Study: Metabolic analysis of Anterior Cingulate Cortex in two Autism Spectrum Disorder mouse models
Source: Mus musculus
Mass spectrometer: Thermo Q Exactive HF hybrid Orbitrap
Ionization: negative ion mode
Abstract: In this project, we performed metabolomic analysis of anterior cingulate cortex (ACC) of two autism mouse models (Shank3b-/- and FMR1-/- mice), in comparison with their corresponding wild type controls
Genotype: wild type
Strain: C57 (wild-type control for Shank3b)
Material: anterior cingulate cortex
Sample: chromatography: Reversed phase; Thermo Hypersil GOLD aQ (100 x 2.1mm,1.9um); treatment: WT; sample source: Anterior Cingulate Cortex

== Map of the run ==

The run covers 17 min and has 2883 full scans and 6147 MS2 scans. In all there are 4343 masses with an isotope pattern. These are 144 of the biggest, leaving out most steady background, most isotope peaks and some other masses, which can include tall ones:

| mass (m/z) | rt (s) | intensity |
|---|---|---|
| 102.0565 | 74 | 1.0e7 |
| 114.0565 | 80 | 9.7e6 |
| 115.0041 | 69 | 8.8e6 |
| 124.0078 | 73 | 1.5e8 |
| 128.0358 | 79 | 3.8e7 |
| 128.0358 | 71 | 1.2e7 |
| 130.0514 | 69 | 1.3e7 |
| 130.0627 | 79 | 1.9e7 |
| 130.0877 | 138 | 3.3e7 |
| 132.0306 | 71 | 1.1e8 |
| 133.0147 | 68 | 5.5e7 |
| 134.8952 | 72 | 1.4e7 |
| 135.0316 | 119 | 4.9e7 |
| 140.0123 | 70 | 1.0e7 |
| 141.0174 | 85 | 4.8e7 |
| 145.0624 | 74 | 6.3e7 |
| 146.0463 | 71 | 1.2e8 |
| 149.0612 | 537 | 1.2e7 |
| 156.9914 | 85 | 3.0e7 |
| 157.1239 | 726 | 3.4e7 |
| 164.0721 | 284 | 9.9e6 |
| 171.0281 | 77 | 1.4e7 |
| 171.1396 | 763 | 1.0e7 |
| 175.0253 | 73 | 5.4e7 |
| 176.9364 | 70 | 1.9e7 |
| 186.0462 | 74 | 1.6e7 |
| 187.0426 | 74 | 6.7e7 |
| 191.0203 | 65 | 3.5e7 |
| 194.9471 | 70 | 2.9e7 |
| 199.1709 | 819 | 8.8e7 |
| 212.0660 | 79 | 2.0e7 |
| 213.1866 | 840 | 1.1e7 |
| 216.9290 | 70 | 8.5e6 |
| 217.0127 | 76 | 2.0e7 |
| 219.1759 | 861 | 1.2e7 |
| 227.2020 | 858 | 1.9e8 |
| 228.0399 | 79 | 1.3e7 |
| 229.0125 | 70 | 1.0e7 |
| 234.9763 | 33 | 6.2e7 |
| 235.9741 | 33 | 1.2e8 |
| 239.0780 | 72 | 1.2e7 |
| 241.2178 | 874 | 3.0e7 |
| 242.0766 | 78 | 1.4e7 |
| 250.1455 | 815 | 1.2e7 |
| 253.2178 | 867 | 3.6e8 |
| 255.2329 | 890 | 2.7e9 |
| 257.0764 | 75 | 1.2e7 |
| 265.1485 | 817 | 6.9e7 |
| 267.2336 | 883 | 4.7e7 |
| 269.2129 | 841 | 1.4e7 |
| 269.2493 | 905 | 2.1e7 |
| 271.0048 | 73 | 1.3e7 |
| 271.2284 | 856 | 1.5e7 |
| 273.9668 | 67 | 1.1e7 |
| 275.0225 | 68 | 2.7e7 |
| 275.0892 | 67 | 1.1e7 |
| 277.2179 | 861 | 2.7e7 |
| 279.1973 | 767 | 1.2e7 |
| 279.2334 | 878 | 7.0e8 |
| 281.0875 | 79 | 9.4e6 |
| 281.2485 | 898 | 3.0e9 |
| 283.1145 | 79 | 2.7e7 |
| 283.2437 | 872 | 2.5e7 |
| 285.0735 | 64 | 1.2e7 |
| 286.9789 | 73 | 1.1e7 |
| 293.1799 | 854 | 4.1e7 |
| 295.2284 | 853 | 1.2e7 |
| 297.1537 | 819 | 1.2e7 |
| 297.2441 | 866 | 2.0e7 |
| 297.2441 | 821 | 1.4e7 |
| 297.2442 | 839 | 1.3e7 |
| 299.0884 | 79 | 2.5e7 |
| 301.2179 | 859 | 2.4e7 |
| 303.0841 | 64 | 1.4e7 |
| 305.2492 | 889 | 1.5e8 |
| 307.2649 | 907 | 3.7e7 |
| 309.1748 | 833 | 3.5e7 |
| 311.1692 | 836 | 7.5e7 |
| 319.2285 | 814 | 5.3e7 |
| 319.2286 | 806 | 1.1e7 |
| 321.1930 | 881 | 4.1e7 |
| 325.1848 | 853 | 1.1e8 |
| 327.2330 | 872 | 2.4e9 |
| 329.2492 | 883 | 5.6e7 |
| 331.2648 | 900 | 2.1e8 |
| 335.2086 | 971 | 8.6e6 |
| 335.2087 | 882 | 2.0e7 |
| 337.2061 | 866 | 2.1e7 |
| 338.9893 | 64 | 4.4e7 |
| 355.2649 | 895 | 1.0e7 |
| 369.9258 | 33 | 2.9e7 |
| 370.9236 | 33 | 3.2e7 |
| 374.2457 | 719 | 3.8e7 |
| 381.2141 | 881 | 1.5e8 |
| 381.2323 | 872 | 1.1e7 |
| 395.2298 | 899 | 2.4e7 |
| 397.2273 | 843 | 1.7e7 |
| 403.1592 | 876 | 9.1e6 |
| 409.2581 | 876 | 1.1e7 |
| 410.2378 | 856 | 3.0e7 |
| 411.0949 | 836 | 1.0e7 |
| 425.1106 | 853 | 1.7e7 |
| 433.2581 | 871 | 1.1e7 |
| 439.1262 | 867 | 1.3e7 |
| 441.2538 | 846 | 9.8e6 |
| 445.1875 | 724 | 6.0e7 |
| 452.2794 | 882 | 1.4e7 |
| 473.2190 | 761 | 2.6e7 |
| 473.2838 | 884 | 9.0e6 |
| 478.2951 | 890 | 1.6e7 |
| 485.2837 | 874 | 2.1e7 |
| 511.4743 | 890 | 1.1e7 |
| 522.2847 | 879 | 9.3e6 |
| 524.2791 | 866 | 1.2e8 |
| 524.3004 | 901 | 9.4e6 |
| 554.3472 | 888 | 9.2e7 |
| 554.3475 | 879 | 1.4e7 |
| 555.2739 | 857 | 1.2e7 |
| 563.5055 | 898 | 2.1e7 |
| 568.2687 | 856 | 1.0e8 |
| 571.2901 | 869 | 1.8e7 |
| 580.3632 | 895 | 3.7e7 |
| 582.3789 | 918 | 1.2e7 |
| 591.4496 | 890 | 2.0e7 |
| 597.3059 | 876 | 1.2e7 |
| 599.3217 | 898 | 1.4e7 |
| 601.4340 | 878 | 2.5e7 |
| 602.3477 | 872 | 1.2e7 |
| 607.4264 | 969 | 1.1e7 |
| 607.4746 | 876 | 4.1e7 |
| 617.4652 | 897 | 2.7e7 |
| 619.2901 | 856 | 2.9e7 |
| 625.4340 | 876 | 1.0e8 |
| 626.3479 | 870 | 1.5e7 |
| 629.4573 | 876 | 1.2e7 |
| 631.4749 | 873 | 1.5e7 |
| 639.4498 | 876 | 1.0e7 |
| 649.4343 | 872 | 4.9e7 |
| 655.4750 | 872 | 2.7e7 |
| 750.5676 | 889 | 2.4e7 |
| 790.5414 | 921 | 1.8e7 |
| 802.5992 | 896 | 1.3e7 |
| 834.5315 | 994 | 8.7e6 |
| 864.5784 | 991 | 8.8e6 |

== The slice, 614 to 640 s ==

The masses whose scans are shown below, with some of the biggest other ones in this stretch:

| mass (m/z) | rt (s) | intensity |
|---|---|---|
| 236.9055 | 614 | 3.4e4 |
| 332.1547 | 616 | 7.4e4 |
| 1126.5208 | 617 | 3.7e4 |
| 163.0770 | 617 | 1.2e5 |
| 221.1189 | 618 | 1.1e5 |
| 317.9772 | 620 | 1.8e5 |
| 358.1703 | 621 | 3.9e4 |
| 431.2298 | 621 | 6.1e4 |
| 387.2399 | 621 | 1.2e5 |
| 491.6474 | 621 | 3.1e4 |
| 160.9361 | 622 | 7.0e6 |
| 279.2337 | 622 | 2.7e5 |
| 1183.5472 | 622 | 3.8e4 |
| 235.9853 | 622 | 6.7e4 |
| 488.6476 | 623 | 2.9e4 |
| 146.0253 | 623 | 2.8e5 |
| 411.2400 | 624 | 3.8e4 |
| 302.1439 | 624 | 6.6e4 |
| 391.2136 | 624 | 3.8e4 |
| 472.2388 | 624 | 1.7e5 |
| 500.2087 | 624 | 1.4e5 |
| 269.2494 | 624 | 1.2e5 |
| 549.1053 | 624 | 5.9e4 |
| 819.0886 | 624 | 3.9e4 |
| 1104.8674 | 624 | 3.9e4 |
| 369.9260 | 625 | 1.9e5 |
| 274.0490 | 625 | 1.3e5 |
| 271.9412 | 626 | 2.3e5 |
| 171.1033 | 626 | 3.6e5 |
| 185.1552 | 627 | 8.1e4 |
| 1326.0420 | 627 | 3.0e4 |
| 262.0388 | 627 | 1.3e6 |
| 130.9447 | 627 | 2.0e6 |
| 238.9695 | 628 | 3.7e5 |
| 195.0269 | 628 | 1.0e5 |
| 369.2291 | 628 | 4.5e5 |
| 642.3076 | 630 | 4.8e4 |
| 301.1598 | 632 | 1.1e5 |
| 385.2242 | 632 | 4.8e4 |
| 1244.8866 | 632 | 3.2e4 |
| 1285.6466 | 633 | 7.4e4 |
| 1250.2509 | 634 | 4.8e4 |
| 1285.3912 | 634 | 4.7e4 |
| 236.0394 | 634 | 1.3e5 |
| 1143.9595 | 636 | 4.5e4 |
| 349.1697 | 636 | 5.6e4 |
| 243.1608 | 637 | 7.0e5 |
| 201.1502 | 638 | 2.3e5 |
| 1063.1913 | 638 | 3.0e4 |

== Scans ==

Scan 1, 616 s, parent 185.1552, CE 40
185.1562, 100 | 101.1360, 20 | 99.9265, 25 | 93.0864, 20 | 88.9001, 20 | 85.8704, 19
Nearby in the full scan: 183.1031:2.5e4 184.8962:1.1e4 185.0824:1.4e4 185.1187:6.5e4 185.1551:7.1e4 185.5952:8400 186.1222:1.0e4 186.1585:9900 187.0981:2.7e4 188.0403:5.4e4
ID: C11H21O2-; most likely C11H22O2 as [M-H]-. No structure assigned. The spectrum may be mixed.

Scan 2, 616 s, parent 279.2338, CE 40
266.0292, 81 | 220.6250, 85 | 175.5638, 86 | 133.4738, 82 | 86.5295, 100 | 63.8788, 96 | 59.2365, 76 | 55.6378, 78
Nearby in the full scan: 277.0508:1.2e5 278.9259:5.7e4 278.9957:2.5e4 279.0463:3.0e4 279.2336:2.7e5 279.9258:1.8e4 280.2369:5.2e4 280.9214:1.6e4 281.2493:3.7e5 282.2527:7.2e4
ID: Best ion formula, uncertain: C18H31O2-. This scan alone may not settle the call. Some main peaks are unassigned, so the spectrum may be mixed.

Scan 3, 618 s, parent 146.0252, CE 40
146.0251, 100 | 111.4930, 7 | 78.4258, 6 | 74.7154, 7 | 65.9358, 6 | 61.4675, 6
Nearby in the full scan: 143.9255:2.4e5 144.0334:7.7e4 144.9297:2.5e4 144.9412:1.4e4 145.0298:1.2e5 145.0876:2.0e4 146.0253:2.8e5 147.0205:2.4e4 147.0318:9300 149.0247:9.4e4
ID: Best ion formula, uncertain: C8H4NO2-. This scan alone may not settle the call.

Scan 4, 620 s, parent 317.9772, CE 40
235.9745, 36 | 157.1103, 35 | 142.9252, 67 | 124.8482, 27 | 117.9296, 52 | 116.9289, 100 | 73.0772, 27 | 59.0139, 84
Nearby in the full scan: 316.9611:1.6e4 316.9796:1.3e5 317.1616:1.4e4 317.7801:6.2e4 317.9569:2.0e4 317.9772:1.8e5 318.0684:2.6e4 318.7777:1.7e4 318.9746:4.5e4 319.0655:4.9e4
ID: Reads as inorganic or metal-containing ion.

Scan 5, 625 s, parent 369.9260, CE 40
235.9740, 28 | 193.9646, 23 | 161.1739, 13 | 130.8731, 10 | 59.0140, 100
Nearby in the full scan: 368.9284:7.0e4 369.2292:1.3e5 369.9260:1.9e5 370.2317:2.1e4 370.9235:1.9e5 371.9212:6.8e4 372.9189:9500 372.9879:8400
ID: Reads as inorganic or metal-containing ion.

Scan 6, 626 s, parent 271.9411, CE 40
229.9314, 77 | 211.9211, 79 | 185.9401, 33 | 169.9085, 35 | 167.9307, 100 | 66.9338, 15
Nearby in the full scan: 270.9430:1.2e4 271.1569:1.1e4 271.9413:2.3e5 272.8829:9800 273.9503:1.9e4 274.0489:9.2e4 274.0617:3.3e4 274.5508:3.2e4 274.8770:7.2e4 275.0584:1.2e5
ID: Reads as inorganic or metal-containing ion.

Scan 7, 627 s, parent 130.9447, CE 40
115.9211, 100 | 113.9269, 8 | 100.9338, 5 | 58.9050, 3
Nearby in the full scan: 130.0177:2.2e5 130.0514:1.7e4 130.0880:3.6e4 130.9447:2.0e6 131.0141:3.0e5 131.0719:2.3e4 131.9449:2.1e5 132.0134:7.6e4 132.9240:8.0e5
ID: Reads as inorganic or metal-containing ion.

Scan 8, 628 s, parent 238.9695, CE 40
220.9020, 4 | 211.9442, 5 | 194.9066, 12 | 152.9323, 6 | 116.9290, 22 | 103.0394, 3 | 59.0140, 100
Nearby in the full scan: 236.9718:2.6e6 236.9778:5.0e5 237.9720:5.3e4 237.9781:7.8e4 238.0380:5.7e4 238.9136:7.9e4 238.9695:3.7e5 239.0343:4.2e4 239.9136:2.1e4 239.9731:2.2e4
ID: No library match. Tentative formulas, best first: C6H7O6S2- 0.37.

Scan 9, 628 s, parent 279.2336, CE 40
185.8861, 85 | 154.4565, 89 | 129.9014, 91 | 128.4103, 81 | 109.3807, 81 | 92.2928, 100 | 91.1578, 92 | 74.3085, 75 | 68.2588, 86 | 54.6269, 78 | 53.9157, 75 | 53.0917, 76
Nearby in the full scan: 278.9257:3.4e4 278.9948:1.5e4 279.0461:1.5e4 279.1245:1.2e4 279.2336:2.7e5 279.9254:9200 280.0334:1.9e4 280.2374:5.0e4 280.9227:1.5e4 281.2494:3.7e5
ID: Best ion formula, uncertain: C18H31O2-. Some main peaks are unassigned, so the spectrum may be mixed.

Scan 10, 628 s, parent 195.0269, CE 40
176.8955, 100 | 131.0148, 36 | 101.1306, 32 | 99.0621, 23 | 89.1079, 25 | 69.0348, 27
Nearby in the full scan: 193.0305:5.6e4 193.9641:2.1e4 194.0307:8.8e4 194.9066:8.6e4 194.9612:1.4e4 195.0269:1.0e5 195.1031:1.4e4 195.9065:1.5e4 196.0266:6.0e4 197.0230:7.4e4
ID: Reads as inorganic or metal-containing ion. This scan alone may not settle the call. The spectrum may be mixed.

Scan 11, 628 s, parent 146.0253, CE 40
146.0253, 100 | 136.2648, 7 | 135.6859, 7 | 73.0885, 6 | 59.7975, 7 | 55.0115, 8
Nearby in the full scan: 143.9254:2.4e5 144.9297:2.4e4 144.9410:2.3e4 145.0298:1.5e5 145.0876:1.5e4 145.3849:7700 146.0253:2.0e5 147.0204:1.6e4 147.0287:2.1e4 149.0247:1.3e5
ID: Best ion formula, uncertain: C8H4NO2-. This scan alone may not settle the call.

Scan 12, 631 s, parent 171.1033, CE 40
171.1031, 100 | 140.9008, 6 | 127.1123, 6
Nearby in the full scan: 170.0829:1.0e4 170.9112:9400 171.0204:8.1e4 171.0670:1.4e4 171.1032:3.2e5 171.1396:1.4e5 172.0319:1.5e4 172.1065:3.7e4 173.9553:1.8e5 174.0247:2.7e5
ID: Composition C9H15O3-; not identified further. This scan alone may not settle the call.
Peaks: 127.1123 C8H15O- loss of CO2; 171.1031 C9H15O3- precursor

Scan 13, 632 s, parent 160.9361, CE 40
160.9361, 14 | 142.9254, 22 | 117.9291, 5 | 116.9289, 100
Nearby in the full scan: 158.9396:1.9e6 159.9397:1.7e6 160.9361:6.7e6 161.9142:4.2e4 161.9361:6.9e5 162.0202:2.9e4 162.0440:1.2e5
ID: Reads as inorganic or metal-containing ion.

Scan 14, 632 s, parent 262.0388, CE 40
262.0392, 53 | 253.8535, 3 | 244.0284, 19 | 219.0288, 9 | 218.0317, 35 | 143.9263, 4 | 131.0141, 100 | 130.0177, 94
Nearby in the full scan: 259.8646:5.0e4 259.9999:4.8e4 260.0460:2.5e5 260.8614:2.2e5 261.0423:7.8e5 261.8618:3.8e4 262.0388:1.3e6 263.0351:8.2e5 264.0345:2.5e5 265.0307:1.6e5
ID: Reads as metal adduct ion.

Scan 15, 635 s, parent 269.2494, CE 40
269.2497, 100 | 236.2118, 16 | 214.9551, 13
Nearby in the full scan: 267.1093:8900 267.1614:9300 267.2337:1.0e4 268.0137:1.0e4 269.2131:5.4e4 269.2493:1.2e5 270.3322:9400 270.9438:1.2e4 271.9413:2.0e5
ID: Best ion formula, uncertain: C17H33O2-. This scan alone may not settle the call.

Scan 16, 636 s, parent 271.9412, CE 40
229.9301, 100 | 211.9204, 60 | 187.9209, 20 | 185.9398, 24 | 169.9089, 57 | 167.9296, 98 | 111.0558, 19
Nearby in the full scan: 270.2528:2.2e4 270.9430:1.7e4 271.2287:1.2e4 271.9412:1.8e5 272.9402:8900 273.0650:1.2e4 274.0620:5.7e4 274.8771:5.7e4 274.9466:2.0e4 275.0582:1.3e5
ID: Reads as inorganic or metal-containing ion.

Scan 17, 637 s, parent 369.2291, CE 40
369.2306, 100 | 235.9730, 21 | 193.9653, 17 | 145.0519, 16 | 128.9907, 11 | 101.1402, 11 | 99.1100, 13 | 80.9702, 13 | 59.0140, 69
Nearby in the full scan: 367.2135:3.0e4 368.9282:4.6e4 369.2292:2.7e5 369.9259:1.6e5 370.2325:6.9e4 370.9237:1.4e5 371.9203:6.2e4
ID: Best ion formula, uncertain: C20H33O6-. This scan alone may not settle the call.

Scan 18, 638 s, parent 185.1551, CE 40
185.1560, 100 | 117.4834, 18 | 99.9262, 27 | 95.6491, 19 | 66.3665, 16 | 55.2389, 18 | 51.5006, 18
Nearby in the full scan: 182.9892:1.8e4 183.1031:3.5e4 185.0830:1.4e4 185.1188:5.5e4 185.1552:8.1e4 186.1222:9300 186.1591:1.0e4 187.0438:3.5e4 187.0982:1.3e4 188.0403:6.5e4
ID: Composition C11H21O2-; not identified further. This scan alone may not settle the call.

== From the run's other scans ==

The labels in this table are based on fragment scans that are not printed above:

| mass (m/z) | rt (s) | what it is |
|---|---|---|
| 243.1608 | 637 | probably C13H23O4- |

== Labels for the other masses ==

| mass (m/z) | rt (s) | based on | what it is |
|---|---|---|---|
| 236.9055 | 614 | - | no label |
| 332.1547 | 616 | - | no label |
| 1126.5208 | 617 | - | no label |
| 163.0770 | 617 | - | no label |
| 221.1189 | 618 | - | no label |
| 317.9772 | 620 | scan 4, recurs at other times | probably an inorganic or metal-containing ion (perhaps background, or a peak's tail) |
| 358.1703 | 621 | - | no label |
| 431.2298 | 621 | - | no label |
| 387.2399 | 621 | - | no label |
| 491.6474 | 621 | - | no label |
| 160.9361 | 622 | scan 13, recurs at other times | probably an inorganic or metal-containing ion (perhaps background, or a peak's tail) |
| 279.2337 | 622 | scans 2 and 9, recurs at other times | tentatively C18H31O2- (the spectrum may be mixed) (perhaps background, or a peak's tail) |
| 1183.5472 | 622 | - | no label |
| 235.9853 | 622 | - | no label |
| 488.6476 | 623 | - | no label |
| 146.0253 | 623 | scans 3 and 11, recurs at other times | tentatively C8H4NO2- (perhaps background, or a peak's tail) |
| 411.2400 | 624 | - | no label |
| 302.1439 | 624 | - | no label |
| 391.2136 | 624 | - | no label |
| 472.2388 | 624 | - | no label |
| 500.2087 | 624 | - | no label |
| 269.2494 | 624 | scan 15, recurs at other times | tentatively C17H33O2- (perhaps background, or a peak's tail) |
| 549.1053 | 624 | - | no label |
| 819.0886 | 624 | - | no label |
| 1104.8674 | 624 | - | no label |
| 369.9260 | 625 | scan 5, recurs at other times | probably an inorganic or metal-containing ion (perhaps background, or a peak's tail) |
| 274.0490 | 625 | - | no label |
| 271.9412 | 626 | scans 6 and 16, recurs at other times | probably an inorganic or metal-containing ion (perhaps background, or a peak's tail) |
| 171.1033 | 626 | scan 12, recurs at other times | probably C9H15O3- (perhaps background, or a peak's tail) |
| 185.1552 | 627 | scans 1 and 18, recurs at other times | probably C11H22O2 [M-H]- (the spectrum may be mixed) (perhaps background, or a peak's tail) |
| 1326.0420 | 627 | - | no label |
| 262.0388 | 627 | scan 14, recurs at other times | probably a metal adduct ion (perhaps background, or a peak's tail) |
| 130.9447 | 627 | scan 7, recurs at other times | probably an inorganic or metal-containing ion (perhaps background, or a peak's tail) |
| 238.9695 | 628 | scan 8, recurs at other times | no label (perhaps background, or a peak's tail) |
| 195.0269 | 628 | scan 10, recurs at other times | probably an inorganic or metal-containing ion (perhaps background, or a peak's tail) |
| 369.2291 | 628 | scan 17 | tentatively C20H33O6- |
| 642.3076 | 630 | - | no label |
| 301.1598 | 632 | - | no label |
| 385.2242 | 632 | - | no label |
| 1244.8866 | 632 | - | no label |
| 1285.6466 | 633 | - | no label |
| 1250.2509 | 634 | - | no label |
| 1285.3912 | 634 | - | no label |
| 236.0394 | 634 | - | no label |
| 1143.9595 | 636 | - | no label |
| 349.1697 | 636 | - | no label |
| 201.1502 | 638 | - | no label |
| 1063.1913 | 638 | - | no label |